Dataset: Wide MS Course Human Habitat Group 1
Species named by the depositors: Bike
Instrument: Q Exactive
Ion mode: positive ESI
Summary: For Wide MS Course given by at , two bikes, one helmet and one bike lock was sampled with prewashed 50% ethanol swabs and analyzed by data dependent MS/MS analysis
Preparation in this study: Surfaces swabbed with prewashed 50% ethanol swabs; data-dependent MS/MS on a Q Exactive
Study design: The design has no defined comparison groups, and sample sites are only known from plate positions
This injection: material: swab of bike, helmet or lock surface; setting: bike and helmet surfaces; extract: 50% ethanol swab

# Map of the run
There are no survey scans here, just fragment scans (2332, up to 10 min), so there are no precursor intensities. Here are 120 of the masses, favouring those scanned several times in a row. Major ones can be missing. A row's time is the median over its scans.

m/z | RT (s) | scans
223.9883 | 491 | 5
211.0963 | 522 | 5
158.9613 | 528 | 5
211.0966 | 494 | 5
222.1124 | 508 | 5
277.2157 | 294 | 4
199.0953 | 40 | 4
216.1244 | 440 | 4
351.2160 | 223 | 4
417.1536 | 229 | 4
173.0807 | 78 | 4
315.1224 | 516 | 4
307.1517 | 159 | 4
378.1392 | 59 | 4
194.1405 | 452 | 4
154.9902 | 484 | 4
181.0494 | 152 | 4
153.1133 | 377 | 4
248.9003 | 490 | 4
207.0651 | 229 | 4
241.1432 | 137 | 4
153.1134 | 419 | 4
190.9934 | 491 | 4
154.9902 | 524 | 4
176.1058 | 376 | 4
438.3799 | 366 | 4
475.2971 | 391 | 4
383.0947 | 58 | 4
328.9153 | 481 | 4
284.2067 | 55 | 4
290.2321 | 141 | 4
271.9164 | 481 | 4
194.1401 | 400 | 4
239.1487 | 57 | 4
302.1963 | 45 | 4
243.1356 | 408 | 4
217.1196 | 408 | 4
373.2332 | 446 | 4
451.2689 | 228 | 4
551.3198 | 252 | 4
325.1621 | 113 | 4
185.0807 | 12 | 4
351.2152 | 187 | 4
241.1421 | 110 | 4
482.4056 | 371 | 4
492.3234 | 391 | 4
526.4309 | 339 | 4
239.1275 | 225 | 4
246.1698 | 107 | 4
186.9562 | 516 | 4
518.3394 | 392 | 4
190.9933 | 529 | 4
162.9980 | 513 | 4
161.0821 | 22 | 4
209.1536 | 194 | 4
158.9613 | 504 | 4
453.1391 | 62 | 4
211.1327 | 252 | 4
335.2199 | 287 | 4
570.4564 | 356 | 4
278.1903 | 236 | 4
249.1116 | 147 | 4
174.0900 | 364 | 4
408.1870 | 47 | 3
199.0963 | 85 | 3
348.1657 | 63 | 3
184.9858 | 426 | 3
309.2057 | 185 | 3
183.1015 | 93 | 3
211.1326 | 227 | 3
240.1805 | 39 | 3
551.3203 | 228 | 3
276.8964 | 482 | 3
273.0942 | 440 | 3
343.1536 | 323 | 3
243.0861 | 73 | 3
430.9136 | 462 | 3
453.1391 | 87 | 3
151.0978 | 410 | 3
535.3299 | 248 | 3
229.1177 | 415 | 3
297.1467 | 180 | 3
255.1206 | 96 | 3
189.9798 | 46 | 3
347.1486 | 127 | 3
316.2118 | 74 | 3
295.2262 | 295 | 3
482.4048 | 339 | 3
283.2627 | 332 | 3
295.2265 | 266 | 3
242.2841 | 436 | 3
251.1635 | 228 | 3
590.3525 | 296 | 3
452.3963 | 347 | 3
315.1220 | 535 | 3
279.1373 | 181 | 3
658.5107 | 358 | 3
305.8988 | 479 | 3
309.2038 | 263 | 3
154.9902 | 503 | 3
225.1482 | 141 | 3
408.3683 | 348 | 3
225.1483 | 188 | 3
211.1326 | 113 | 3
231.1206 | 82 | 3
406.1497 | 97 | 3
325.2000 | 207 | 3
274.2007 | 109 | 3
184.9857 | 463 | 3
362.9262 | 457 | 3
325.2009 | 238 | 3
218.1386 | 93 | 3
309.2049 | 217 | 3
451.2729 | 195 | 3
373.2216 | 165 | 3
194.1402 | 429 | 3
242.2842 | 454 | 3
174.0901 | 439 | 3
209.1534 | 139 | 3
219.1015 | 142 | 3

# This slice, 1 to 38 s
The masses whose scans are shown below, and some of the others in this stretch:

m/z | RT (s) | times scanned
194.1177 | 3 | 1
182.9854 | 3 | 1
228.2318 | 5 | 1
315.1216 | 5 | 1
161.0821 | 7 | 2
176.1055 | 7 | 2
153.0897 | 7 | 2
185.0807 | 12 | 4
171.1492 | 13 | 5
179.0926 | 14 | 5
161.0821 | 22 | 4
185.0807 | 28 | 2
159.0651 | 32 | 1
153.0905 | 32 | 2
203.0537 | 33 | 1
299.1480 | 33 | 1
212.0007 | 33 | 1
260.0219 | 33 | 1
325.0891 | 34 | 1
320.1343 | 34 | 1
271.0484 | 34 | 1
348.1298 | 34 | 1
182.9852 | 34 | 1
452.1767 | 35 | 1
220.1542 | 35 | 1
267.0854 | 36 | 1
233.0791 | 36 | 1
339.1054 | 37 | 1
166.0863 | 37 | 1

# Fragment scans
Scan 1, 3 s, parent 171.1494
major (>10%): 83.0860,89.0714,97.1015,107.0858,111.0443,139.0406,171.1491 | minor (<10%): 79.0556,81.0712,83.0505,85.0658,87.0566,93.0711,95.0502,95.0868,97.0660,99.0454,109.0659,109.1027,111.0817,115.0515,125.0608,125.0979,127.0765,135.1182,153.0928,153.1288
Likely formula C9H18N2O ([M+H]+, ion C9H19N2O+).
Peak assignments:
  83.0860 C6H11+ (C3H8N2O lost)
  85.0658 C5H9O+ (C4H10N2 lost)
  89.0714 C3H9N2O+ (C6H10 lost)
  97.1015 C7H13+ (C2H6N2O lost)
  107.0858 C8H11+
  171.1491 precursor
Possible structures for C9H18N2O [M+H]+ (probability):
  3-Cyclohexyl-1,1-dimethylurea, CN(C)C(=O)NC1CCCCC1 24%
  1-Cyclohexyl-3-ethylurea, CCNC(=O)NC1CCCCC1 5%
  not listed 71%

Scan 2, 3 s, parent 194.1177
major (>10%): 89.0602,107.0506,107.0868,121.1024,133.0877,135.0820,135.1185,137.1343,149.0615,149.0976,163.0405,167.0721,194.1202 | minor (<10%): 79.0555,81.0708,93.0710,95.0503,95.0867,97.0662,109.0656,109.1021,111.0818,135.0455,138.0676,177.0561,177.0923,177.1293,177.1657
Composition C11H16NO2+; not identified further.

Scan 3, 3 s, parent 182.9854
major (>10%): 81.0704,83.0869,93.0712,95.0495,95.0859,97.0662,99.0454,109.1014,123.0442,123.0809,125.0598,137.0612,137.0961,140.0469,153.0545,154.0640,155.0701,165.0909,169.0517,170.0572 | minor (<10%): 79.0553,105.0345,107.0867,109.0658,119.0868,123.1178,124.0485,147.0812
Reads as inorganic or metal-containing ion. This scan alone may not settle the call.

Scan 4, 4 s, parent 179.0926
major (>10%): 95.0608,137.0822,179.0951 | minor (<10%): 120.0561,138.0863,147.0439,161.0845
Likely formula C8H10N4O ([M+H]+, ion C8H11N4O+).
Peak assignments:
  95.0608 C5H7N2+ (C3H4N2O lost)
  137.0822 C6H9N4+ (C2H2O lost)
  179.0951 precursor

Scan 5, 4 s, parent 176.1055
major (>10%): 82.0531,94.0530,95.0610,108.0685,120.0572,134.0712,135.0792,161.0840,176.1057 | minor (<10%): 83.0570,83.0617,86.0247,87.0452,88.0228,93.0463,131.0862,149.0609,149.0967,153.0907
Small ions: 134.0712 C7H8N3+.

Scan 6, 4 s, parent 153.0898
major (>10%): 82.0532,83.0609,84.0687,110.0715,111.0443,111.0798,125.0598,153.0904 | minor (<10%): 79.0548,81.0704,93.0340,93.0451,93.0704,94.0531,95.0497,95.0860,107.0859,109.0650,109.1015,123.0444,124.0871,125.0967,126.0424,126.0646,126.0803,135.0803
Mass differences fit C2H4 to 125.0598, C2H2O to 111.0798, C3H6 to 111.0443. Small ions: 125.0598 C7H9O2+, 124.0871 C6H10N3+, 111.0443 C6H7O2+, 110.0715 C5H8N3+, 109.1015 C8H13+, 109.0650 C7H9O+, 107.0859 C8H11+, 95.0860 C7H11+, 95.0497 C6H7O+, 93.0340 C6H5O+, 83.0609 C4H7N2+. Possible markers: 110.0715 (histidine immonium).

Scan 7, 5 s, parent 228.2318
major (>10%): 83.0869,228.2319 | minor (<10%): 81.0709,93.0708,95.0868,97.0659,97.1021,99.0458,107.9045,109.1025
Ion formula probably C14H30NO+.

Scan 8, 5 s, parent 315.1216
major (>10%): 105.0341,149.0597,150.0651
Likely Diethylene glycol dibenzoate, O=C(OCCOCCOC(=O)c1ccccc1)c1ccccc1 or a close isomer (C18H18O5, [M+H]+).
Peak assignments:
  105.0341 C7H5O+
  149.0597 C9H9O2+ (C9H10O3 lost)
Possible structures for C18H18O5 [M+H]+ (probability):
  Diethylene glycol dibenzoate, O=C(OCCOCCOC(=O)c1ccccc1)c1ccccc1 42%
  not listed 58%

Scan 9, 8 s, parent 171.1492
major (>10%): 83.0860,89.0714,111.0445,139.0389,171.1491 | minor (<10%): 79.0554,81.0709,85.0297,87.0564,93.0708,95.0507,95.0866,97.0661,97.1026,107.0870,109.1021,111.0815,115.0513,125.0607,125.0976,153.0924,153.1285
Likely formula C9H18N2O ([M+H]+, ion C9H19N2O+).
Peak assignments:
  81.0709 C6H9+ (C3H10N2O lost)
  83.0860 C6H11+ (C3H8N2O lost)
  89.0714 C3H9N2O+ (C6H10 lost)
  93.0708 C7H9+
  95.0866 C7H11+ (C2H8N2O lost)
  109.1021 C8H13+ (CH6N2O lost)
  171.1491 precursor
Possible structures for C9H18N2O [M+H]+ (probability):
  3-Cyclohexyl-1,1-dimethylurea, CN(C)C(=O)NC1CCCCC1 25%
  1-Cyclohexyl-3-ethylurea, CCNC(=O)NC1CCCCC1 5%
  not listed 70%

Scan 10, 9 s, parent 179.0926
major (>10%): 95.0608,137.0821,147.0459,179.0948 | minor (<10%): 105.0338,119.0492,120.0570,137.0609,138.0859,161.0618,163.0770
Ion formula probably C8H11N4O+. This scan alone may not settle the call.
Peak assignments:
  95.0608 C5H7N2+ (C3H4N2O lost)
  137.0821 C6H9N4+ (C2H2O lost)
  179.0948 precursor

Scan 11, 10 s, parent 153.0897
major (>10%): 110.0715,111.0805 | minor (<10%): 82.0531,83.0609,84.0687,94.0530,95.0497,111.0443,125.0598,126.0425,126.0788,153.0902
Likely formula C9H12O2 ([M+H]+, ion C9H13O2+).

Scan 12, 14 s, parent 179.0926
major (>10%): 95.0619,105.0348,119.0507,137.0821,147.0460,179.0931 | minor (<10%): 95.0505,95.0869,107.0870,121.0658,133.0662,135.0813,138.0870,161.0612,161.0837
Ion formula probably C8H11N4O+. This scan alone may not settle the call.
Peak assignments:
  137.0821 C6H9N4+ (C2H2O lost)
  179.0931 precursor

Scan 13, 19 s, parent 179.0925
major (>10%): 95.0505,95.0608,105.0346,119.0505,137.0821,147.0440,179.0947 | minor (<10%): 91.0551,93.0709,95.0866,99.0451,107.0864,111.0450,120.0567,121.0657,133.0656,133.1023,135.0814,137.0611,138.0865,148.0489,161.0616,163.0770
Ion formula probably C8H11N4O+. This scan alone may not settle the call.
Peak assignments:
  95.0608 C5H7N2+ (C3H4N2O lost)
  137.0821 C6H9N4+ (C2H2O lost)
  179.0947 precursor

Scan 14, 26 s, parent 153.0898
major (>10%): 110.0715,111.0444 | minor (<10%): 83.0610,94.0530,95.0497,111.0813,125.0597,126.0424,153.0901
Likely formula C9H12O2 ([M+H]+, ion C9H13O2+).

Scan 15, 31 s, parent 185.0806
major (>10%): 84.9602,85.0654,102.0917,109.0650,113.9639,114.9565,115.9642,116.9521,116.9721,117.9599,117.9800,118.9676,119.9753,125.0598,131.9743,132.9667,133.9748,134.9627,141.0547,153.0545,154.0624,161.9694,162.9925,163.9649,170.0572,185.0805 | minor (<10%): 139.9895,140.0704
Likely formula C9H12O4 ([M+H]+, ion C9H13O4+). Some main peaks are unassigned, so the spectrum may be mixed.

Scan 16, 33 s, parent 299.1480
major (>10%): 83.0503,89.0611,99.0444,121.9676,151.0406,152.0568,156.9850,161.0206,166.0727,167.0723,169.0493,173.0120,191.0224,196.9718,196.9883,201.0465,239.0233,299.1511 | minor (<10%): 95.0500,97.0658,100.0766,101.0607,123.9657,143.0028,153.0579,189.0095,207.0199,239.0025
Ion formula probably C15H23O6+. The call may need more than this one scan. Some main peaks are unassigned, so the spectrum may be mixed.

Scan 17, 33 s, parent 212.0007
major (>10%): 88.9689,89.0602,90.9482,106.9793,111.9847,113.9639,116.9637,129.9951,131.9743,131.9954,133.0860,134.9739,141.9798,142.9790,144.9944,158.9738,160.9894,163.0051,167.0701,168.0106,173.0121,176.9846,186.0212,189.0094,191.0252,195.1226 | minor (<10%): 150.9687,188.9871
Likely iron adduct ion: FeC7H10NO3+.

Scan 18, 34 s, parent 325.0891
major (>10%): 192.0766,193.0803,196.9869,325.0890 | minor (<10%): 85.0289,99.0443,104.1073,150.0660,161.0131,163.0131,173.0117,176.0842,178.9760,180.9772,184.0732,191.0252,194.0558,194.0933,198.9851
Ion formula probably C13H18NaO8+.
Peak assignments:
  85.0289 C4H5O2+
  99.0443 C5H7O2+
  198.9851 C5H4NaO7+ (C8H14O lost)
  325.0890 precursor

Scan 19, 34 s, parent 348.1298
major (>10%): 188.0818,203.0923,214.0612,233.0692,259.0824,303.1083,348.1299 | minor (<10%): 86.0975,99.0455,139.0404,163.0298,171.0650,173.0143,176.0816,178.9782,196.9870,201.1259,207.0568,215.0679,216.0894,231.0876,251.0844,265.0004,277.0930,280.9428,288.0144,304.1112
Likely Kinetin Riboside, OCC1OC(n2cnc3c(NCc4ccco4)ncnc32)C(O)C1O or a close isomer (C15H17N5O5, [M+H]+).
Peak assignments:
  171.0650 C8H11O4+ (C7H7N5O lost)
  176.0816 C9H10N3O+ (C6H8N2O4 lost)
  188.0818 C10H10N3O+ (C5H8N2O4 lost)
  214.0612 C11H8N3O2+ (C4H10N2O3 lost)
  216.0894 C12H12N2O2+•
  231.0876 C11H11N4O2+ (C4H7NO3 lost)
  259.0824 C12H11N4O3+ (C3H7NO2 lost)
  277.0930 C12H13N4O4+ (C3H5NO lost)
  303.1083 C14H15N4O4+ (CH3NO lost)
  348.1299 precursor
Possible structures for C15H17N5O5 [M+H]+ (probability):
  Kinetin Riboside, OCC1OC(n2cnc3c(NCc4ccco4)ncnc32)C(O)C1O 46%
  CC#Cc1nc(N)c2c(C(N)=O)cn(C3OC(CO)C(O)C3O)c2n1 6%
  not listed 48%

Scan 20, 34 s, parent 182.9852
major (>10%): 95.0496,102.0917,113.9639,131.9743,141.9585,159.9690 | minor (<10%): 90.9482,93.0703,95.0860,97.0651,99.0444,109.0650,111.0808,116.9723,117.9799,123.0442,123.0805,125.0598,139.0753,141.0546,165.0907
Likely iron adduct ion: FeC5H7N2O2+.

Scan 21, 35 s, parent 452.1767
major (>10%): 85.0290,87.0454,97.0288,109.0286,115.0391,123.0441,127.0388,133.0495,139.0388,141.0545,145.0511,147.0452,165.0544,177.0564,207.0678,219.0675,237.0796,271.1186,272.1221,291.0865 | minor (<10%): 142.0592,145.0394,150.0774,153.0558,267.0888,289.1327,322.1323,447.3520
Tentatively COc1cc(OC2OC(COC3OCC(O)(CO)C3O)C(O)C(O)C2O)ccc1O or a related isomer (C18H26O12, [M+NH4]+).
Peak assignments:
  85.0290 C4H5O2+
  97.0288 C5H5O2+
  109.0286 C6H5O2+
  115.0391 C5H7O3+
  123.0441 C7H7O2+
  127.0388 C6H7O3+
  133.0495 C5H9O4+
  139.0388 C7H7O3+
  141.0545 C7H9O3+
  147.0452 C9H7O2+
  153.0558 C8H9O3+
  165.0544 C9H9O3+
  207.0678 C14H9NO+•
  219.0675 C15H9NO+•
  237.0796 C15H11NO2+•
  271.1186 C13H19O6+ (C5H11NO6 lost)
  291.0865 C15H15O6+

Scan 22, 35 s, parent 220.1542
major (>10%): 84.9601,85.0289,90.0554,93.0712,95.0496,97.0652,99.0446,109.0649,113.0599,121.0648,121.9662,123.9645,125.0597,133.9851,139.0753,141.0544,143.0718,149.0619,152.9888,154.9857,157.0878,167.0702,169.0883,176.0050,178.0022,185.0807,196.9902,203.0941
Ion formula probably C10H22NO4+. Some main peaks are unassigned, so the spectrum may be mixed.

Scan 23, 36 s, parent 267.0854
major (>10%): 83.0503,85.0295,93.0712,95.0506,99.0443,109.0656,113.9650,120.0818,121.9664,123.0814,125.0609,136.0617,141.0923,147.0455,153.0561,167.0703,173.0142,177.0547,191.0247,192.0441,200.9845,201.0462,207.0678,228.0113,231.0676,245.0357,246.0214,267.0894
Small ions: 136.0617 C5H6N5+, 99.0443 C5H7O2+. Possible markers: 136.0617 (protonated adenine).

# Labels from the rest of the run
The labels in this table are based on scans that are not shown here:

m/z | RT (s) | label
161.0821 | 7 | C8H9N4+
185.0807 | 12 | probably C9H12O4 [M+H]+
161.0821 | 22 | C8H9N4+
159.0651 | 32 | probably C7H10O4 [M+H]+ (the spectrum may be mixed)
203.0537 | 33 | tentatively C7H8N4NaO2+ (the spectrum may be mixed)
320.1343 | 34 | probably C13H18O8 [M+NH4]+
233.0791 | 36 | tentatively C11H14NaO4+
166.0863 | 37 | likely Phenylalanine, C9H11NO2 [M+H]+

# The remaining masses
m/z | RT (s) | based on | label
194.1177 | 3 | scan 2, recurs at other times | probably C11H16NO2+ (perhaps background, or a peak's tail)
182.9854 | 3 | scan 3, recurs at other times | probably an inorganic or metal-containing ion (perhaps background, or a peak's tail)
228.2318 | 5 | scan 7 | tentatively C14H30NO+
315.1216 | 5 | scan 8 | likely Diethylene glycol dibenzoate or an isomer, C18H18O5 [M+H]+, usually a lab contaminant
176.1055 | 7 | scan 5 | unknown
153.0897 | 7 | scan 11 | probably C9H12O2 [M+H]+
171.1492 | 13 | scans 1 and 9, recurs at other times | probably C9H18N2O [M+H]+ (perhaps background, or a peak's tail)
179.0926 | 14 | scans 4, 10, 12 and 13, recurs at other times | probably C8H10N4O [M+H]+ (perhaps background, or a peak's tail)
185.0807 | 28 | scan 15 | probably C9H12O4 [M+H]+ (the spectrum may be mixed)
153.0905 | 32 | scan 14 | probably C9H12O2 [M+H]+
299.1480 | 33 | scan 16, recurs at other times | tentatively C15H23O6+ (the spectrum may be mixed) (perhaps background, or a peak's tail)
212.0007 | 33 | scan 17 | probably an iron adduct ion
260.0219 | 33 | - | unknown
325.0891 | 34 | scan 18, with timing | probably [M+Na]+ of the molecule that gives 320.1343 (C13H18O8)
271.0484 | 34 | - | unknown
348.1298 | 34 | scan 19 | likely Kinetin Riboside or an isomer, C15H17N5O5 [M+H]+
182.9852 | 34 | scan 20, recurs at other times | probably an iron adduct ion (perhaps background, or a peak's tail)
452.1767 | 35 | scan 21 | tentatively COc1cc(OC2OC(COC3OCC(O)(CO)C3O)C(O)C(O)C2O)ccc1O or an isomer, C18H26O12 [M+NH4]+
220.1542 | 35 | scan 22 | tentatively C10H22NO4+ (the spectrum may be mixed)
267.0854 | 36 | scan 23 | unknown
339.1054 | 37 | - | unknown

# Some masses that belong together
- At 34 s, 2 masses probably come from one molecule, C13H18O8: 320.1343 [M+NH4]+ and 325.0891 [M+Na]+.